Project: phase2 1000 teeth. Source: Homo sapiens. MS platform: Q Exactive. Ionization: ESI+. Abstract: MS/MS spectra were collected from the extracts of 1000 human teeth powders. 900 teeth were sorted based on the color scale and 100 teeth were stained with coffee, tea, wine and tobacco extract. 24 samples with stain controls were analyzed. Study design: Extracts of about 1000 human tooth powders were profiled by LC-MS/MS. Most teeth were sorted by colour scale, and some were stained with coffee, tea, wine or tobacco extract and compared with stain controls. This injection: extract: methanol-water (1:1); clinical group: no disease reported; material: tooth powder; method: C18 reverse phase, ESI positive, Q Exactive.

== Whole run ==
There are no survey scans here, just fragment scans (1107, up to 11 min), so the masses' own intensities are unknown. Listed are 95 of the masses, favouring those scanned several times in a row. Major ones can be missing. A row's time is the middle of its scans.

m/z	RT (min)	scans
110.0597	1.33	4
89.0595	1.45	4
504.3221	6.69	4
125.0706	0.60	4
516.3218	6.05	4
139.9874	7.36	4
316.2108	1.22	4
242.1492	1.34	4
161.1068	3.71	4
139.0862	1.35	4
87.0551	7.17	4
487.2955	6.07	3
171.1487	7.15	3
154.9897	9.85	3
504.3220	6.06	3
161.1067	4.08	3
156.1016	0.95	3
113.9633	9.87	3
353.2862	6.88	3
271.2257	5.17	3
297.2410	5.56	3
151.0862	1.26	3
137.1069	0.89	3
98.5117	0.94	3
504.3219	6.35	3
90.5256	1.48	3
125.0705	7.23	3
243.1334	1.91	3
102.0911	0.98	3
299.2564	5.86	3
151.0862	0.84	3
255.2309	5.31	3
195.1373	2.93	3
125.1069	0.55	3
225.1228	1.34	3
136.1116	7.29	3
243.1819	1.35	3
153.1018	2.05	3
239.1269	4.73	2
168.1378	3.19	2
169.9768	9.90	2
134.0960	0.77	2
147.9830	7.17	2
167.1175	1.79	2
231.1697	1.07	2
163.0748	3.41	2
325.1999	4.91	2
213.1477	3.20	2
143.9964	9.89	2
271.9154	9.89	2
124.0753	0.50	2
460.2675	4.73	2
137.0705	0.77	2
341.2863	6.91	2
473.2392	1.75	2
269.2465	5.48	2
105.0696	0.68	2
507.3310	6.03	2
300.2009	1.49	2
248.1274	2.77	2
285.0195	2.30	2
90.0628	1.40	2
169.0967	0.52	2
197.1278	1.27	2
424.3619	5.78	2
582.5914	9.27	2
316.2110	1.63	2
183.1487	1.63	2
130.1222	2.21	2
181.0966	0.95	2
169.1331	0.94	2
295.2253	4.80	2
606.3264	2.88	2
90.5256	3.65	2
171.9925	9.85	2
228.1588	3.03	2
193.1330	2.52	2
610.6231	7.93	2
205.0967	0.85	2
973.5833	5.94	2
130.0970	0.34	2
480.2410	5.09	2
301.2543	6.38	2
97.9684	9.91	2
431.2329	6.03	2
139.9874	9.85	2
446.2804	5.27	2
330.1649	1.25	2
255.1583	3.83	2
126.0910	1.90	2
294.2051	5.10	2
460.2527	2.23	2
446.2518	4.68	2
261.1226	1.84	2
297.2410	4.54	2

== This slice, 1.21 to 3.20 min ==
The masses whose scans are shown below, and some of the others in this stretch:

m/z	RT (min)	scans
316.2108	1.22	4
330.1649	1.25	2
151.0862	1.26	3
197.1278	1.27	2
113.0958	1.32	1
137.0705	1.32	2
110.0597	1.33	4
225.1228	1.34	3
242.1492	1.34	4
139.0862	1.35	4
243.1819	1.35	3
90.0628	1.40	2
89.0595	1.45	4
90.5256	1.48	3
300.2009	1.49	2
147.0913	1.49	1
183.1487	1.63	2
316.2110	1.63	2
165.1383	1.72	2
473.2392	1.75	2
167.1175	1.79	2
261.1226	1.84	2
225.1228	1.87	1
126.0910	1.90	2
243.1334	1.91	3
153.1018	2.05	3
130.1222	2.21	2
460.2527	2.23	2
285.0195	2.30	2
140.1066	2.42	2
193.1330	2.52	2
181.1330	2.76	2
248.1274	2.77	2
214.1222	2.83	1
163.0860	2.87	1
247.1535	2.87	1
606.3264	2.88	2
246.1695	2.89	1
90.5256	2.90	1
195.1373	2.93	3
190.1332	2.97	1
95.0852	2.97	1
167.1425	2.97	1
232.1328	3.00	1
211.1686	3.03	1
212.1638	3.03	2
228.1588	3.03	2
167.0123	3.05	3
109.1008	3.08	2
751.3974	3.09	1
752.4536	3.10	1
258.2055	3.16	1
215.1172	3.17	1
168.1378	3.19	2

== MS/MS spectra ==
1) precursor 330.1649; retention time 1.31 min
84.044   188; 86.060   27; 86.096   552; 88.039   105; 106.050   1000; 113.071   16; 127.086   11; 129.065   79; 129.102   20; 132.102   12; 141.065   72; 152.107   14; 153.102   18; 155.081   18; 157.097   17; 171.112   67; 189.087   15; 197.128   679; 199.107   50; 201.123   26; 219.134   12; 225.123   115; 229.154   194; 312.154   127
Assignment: The ion is C14H24N3O6+. Likely class: Carboxylic acids and derivatives.
Possible structures (probability):
  Glu-Leu-Ser, CC(C)CC(NC(=O)C(N)CCC(=O)O)C(=O)NC(CO)C(=O)O as [M+H-H2O]+, p=12%
  CC(C)CC(NC(=O)C1CCC(=O)N1)C(=O)NC(CO)C(=O)O as [M+H]+ (in silico), p=7%
  Glu-Ile-Ser, CCC(C)C(NC(=O)C(N)CCC(=O)O)C(=O)NC(CO)C(=O)O as [M+H-H2O]+, p=4%
  not listed, p=77%
Peak assignments:
  m/z 84.044 C4H6NO+
  m/z 86.096 C5H12N+
  m/z 88.039 C3H6NO2+
  m/z 106.050 C3H8NO3+
  m/z 129.065 C5H9N2O2+
  m/z 141.065 C6H9N2O2+ (loss of C8H15NO4)
  m/z 171.112 C8H15N2O2+ (loss of C6H9NO4)
  m/z 197.128 C10H17N2O2+ (loss of C4H7NO4)
  m/z 199.107 C9H15N2O3+ (loss of C5H9NO3)
  m/z 225.123 C11H17N2O3+ (loss of C3H7NO3)
  m/z 229.154 C11H21N2O3+ (loss of C3H3NO3)
  m/z 312.154 C14H22N3O5+ (loss of H2O)

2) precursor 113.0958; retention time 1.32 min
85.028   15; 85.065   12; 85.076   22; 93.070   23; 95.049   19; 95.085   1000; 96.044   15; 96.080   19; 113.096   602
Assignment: Ion C7H13O+, likely [M+H]+ of C7H12O; structure open. Likely class: Organooxygen compounds.
Possible structures for C7H12O [M+H]+ (probability):
  2-methylcyclohexanone, CC1CCCCC1=O, p=54%
  4-Heptenal, CCC=CCCC=O, p=5%
  5-Methyl-5-hexen-2-one, C=C(C)CCC(C)=O, p=5%
  5-Hepten-2-one, CC=CCCC(C)=O, p=5%
  4-methylcyclohexanone, CC1CCC(=O)CC1, p=4%
  not listed, p=27%
Peak assignments:
  m/z 95.085 C7H11+ (loss of H2O)
  m/z 113.096 precursor

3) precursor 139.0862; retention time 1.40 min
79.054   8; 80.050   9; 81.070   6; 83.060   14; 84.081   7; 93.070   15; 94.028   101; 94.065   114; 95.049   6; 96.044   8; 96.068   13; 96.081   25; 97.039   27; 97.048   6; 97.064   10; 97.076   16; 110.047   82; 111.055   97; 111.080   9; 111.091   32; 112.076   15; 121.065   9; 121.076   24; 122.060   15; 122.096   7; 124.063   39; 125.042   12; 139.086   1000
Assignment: Ion C7H11N2O+, likely [M+H]+ of C7H10N2O; structure open.
Peak assignments:
  m/z 79.054 C6H7+ (loss of CH4N2O)
  m/z 80.050 C5H6N+ (loss of C2H5NO)
  m/z 81.070 C6H9+ (loss of CH2N2O)
  m/z 83.060 C4H7N2+ (loss of C3H4O)
  m/z 84.081 C5H10N+ (loss of C2HNO)
  m/z 94.028 C5H4NO+ (loss of C2H7N)
  m/z 94.065 C6H8N+ (loss of CH3NO)
  m/z 95.049 C6H7O+ (loss of CH4N2)
  m/z 96.044 C5H6NO+ (loss of C2H5N)
  m/z 96.081 C6H10N+ (loss of HNCO)
  m/z 97.039 C4H5N2O+ (loss of C3H6)
  m/z 97.064 C6H9O+ (loss of CH2N2)
  m/z 97.076 C5H9N2+ (loss of C2H2O)
  m/z 110.047 C5H6N2O+•
  m/z 111.055 C5H7N2O+ (loss of C2H4)
  m/z 111.091 C6H11N2+ (loss of CO)
  m/z 112.076 C6H10NO+ (loss of HCN)
  m/z 121.076 C7H9N2+ (loss of H2O)
  m/z 122.060 C7H8NO+ (loss of NH3)
  m/z 124.063 C6H8N2O+•
  m/z 139.086 precursor

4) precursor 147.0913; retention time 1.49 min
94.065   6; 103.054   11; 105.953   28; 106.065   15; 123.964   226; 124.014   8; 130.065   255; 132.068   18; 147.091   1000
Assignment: The ion is C9H11N2+.
Possible structures for C9H10N2 [M+H]+ (probability):
  3,4-dihydroquinolin-2-amine, NC1=Nc2ccccc2CC1, p=33%
  1,2-dihydroquinolin-4-amine, NC1=CCNc2ccccc21, p=5%
  1-imino-2,3-dihydroinden-5-amine, N=C1CCc2cc(N)ccc21, p=4%
  not listed, p=58%
Peak assignments:
  m/z 103.054 C8H7+ (loss of CH4N2)
  m/z 106.065 C7H8N+ (loss of C2H3N)
  m/z 130.065 C9H8N+ (loss of NH3)
  m/z 147.091 precursor

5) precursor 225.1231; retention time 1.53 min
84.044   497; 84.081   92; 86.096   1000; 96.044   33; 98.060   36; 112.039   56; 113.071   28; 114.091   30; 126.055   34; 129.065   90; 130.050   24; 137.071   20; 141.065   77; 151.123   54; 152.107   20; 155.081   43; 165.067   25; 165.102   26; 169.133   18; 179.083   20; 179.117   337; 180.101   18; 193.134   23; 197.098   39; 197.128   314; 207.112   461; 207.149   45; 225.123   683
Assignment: The ion is C11H17N2O3+.
Peak assignments:
  m/z 84.044 C4H6NO+ (loss of C7H11NO2)
  m/z 84.081 C5H10N+ (loss of C6H7NO3)
  m/z 86.096 C5H12N+ (loss of C6H5NO3)
  m/z 112.039 C5H6NO2+ (loss of C6H11NO)
  m/z 129.065 C5H9N2O2+ (loss of C6H8O)
  m/z 141.065 C6H9N2O2+ (loss of C5H8O)
  m/z 151.123 C9H15N2+ (loss of C2H2O3)
  m/z 155.081 C7H11N2O2+ (loss of C4H6O)
  m/z 179.117 C10H15N2O+ (loss of CH2O2)
  m/z 197.128 C10H17N2O2+ (loss of CO)
  m/z 207.112 C11H15N2O2+ (loss of H2O)
  m/z 225.123 precursor

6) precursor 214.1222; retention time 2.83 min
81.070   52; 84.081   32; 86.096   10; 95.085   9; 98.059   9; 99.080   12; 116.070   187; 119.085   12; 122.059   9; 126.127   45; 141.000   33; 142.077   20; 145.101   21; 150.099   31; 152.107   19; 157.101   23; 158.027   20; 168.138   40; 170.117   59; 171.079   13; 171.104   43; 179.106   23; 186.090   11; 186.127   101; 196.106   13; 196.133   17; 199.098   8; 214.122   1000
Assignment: Best ion formula, uncertain: C14H16NO+.

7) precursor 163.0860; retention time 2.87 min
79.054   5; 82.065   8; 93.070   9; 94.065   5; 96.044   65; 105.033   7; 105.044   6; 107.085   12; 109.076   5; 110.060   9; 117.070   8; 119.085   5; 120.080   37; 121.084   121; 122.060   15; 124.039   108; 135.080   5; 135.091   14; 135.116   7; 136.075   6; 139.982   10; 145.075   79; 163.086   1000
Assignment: Ion C9H11N2O+, likely [M+H]+ of C9H10N2O; structure open.

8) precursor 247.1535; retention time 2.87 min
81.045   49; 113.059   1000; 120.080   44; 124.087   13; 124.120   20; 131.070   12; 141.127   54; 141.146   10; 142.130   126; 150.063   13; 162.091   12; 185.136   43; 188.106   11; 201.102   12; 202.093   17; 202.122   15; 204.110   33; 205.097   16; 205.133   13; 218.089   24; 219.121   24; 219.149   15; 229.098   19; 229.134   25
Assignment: Best ion formula, uncertain: C12H23O5+. A better scan would help confirm this.
Possible structures for C12H22O5 [M+H]+ (probability):
  Cladoscyclitol D, CCCCCC1=C(CO)C(O)C(O)C(O)C1O, p=19%
  2-[2-(2-ethoxyethoxy)ethoxy]ethyl 2-methylprop-2-enoate, C=C(C)C(=O)OCCOCCOCCOCC, p=5%
  not listed, p=76%
Peak assignments:
  m/z 113.059 C6H9O2+ (loss of C6H14O3)
  m/z 141.127 C9H17O+ (loss of C3H6O4)

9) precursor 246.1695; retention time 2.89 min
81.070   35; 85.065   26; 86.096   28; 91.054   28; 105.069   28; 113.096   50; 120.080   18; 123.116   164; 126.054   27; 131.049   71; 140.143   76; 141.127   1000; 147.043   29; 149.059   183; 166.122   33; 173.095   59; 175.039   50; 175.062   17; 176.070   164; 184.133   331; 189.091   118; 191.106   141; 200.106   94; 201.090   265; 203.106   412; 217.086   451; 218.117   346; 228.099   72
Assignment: Best ion formula, uncertain: C12H24NO4+. This ion alone may not settle the call.

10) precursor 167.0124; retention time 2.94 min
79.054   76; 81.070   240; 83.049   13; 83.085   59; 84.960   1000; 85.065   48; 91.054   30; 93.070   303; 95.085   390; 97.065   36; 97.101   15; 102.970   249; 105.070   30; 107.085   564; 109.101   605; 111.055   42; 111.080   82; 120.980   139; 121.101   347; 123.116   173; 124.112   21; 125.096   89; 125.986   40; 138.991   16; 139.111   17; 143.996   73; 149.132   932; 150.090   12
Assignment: Reads as calcium adduct ion (CaC5H7N2O2+).

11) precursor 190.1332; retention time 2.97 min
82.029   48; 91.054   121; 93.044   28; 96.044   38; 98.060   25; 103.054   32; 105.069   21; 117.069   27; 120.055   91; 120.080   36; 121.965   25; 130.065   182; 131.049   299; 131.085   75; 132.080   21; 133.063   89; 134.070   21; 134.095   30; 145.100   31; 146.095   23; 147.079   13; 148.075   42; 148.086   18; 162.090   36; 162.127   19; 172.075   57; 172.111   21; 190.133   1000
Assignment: Best ion formula, uncertain: C11H16N3+.
Peak assignments:
  m/z 91.054 C7H7+ (loss of C4H9N3)
  m/z 93.044 C5H5N2+ (loss of C6H11N)
  m/z 103.054 C8H7+ (loss of C3H9N3)
  m/z 105.069 C8H9+ (loss of C3H7N3)
  m/z 117.069 C9H9+ (loss of C2H7N3)
  m/z 120.055 C6H6N3+ (loss of C5H10)
  m/z 120.080 C8H10N+ (loss of C3H6N2)
  m/z 130.065 C9H8N+ (loss of C2H8N2)
  m/z 131.085 C10H11+ (loss of CH5N3)
  m/z 132.080 C9H10N+ (loss of C2H6N2)
  m/z 133.063 C7H7N3+•
  m/z 134.070 C7H8N3+ (loss of C4H8)
  m/z 134.095 C9H12N+ (loss of C2H4N2)
  m/z 146.095 C10H12N+ (loss of CH4N2)
  m/z 148.086 C8H10N3+ (loss of C3H6)
  m/z 190.133 precursor

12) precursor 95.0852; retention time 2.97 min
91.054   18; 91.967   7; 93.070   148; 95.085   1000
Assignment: The ion is C7H11+.

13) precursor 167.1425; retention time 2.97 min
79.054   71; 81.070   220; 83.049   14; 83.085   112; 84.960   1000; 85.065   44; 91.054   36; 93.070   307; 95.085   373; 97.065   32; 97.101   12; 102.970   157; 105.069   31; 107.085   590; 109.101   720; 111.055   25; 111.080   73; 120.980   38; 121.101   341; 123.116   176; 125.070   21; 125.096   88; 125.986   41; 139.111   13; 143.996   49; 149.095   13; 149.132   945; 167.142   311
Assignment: The ion is C11H19O+.
Peak assignments:
  m/z 79.054 C6H7+ (loss of C5H12O)
  m/z 81.070 C6H9+ (loss of C5H10O)
  m/z 83.085 C6H11+ (loss of C5H8O)
  m/z 85.065 C5H9O+ (loss of C6H10)
  m/z 93.070 C7H9+ (loss of C4H10O)
  m/z 95.085 C7H11+ (loss of C4H8O)
  m/z 107.085 C8H11+ (loss of C3H8O)
  m/z 109.101 C8H13+ (loss of C3H6O)
  m/z 111.080 C7H11O+ (loss of C4H8)
  m/z 121.101 C9H13+ (loss of C2H6O)
  m/z 123.116 C9H15+ (loss of C2H4O)
  m/z 125.096 C8H13O+ (loss of C3H6)
  m/z 149.132 C11H17+ (loss of H2O)
  m/z 167.142 precursor

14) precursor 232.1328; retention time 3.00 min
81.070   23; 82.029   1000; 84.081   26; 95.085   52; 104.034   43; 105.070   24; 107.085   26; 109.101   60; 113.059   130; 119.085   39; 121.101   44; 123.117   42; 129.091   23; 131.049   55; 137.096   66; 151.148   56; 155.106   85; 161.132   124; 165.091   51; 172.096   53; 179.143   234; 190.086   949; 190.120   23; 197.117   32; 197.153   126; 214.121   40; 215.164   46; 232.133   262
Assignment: Best ion formula, uncertain: C14H18NO2+.
Peak assignments:
  m/z 82.029 C4H4NO+ (loss of C10H14O)
  m/z 95.085 C7H11+ (loss of C7H7NO2)
  m/z 109.101 C8H13+ (loss of C6H5NO2)
  m/z 113.059 C6H9O2+ (loss of C8H9N)
  m/z 121.101 C9H13+ (loss of C5H5NO2)
  m/z 123.117 C9H15+ (loss of C5H3NO2)
  m/z 131.049 C9H7O+ (loss of C5H11NO)
  m/z 137.096 C9H13O+ (loss of C5H5NO)
  m/z 155.106 C9H15O2+ (loss of C5H3N)
  m/z 161.132 C12H17+ (loss of C2HNO2)
  m/z 165.091 C10H13O2+ (loss of C4H5N)
  m/z 190.086 C11H12NO2+ (loss of C3H6)
  m/z 232.133 precursor

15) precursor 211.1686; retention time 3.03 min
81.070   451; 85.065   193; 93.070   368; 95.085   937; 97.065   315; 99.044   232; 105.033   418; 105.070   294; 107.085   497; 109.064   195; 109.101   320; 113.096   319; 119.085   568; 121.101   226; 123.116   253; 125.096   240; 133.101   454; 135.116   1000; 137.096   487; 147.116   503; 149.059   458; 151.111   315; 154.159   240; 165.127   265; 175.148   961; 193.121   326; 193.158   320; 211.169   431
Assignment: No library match. Formula: undetermined. Losses from the precursor: H2O to 193.158, 2 H2O to 175.148, C2H6O to 165.127. Small ions: 165.127 C11H17O+, 154.159 C10H20N+, 151.111 C10H15O+, 137.096 C9H13O+, 135.116 C10H15+, 125.096 C8H13O+, 123.116 C9H15+, 121.101 C9H13+, 113.096 C7H13O+, 109.101 C8H13+, 109.064 C7H9O+, 107.085 C8H11+, 99.044 C5H7O2+, 97.065 C6H9O+, 95.085 C7H11+, 93.070 C7H9+, 85.065 C5H9O+, 81.070 C6H9+.

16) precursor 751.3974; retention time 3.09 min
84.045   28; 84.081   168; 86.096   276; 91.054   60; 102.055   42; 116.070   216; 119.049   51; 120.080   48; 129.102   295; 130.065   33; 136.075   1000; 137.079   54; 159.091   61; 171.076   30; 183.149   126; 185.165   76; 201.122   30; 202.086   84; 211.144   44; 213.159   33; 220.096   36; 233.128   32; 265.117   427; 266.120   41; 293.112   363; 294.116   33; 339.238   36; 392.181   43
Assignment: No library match. Tentative formulas, best first: C38H59N2O13+ 0.11. Small ions: 159.091 C10H11N2+, 136.075 C8H10NO+, 129.102 C6H13N2O+, 116.070 C5H10NO2+, 91.054 C7H7+, 86.096 C5H12N+, 84.081 C5H10N+.

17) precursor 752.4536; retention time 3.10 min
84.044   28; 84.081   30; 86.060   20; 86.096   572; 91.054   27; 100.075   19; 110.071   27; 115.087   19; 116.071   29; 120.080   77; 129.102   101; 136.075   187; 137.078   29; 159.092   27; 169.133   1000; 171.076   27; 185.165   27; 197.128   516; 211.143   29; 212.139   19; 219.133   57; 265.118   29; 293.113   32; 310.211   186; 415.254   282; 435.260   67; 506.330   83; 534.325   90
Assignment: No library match. Formula: undetermined. Small ions: 169.133 C9H17N2O+, 136.075 C8H10NO+, 129.102 C6H13N2O+, 120.080 C8H10N+, 86.096 C5H12N+.

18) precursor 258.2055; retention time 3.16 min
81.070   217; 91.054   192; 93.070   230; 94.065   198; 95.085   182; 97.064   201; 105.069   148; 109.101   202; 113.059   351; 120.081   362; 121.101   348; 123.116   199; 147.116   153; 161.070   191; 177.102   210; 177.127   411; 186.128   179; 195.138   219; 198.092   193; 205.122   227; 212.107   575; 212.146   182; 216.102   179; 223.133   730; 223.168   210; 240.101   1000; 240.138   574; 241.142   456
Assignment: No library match. Formula: undetermined. Losses from the precursor: H2O + NH3 to 223.168. Small ions: 123.116 C9H15+, 113.059 C6H9O2+, 109.101 C8H13+, 97.064 C6H9O+, 95.085 C7H11+, 81.070 C6H9+.

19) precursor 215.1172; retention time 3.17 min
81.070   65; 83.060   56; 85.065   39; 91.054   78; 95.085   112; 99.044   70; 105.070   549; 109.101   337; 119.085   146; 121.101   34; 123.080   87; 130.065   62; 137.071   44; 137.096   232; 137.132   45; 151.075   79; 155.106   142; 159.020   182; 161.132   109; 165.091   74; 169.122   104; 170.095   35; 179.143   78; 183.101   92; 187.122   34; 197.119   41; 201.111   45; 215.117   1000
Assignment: Ion C13H15N2O+, likely [M+H]+ of C13H14N2O; structure open.
Peak assignments:
  m/z 81.070 C6H9+ (loss of C7H6N2O)
  m/z 83.060 C4H7N2+ (loss of C9H8O)
  m/z 85.065 C5H9O+ (loss of C8H6N2)
  m/z 91.054 C7H7+ (loss of C6H8N2O)
  m/z 95.085 C7H11+ (loss of C6H4N2O)
  m/z 105.070 C8H9+ (loss of C5H6N2O)
  m/z 119.085 C9H11+ (loss of C4H4N2O)
  m/z 121.101 C9H13+ (loss of C4H2N2O)
  m/z 123.080 C8H11O+ (loss of C5H4N2)
  m/z 130.065 C9H8N+ (loss of C4H7NO)
  m/z 137.071 C7H9N2O+ (loss of C6H6)
  m/z 137.096 C9H13O+ (loss of C4H2N2)
  m/z 170.095 C12H12N+ (loss of CH3NO)
  m/z 187.122 C12H15N2+ (loss of CO)
  m/z 215.117 precursor

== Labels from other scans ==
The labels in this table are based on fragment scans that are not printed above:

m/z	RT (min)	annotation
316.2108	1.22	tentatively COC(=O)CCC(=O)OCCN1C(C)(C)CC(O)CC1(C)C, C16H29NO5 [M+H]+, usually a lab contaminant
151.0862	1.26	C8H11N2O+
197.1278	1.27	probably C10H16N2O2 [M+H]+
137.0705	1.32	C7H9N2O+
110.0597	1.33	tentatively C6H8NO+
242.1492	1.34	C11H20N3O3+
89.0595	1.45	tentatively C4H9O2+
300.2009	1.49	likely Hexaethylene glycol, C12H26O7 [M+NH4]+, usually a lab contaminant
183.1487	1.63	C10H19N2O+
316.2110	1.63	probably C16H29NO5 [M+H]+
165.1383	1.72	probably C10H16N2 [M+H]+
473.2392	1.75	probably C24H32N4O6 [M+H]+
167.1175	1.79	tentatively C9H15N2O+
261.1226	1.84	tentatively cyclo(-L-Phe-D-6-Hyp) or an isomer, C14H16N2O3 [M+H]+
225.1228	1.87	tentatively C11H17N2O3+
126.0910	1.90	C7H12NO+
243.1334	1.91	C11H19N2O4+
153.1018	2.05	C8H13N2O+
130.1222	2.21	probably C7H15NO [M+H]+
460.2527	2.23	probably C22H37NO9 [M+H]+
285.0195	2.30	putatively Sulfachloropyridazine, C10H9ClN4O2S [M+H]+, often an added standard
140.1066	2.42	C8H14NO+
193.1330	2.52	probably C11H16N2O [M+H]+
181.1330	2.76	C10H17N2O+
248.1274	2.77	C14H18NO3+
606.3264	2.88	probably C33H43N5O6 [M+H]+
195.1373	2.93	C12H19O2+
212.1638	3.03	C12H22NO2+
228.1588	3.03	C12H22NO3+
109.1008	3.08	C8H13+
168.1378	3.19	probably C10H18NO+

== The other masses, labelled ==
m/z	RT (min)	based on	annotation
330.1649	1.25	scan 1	C14H24N3O6+
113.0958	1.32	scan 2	probably C7H12O [M+H]+
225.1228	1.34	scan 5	C11H17N2O3+
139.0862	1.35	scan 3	probably C7H10N2O [M+H]+
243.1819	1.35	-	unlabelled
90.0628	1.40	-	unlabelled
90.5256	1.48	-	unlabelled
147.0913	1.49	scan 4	C9H11N2+
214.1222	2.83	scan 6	tentatively C14H16NO+
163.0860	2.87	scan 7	probably C9H10N2O [M+H]+
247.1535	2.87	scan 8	tentatively C12H23O5+
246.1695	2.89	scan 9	tentatively C12H24NO4+
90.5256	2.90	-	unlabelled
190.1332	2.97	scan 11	tentatively C11H16N3+
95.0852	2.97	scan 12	probably C7H11+
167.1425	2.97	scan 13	C11H19O+
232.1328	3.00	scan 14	tentatively C14H18NO2+
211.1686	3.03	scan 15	unlabelled
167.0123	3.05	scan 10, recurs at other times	probably a calcium adduct ion (perhaps background, or a peak's tail)
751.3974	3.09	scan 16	unlabelled
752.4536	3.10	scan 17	unlabelled
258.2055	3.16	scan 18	unlabelled
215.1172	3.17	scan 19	probably C13H14N2O [M+H]+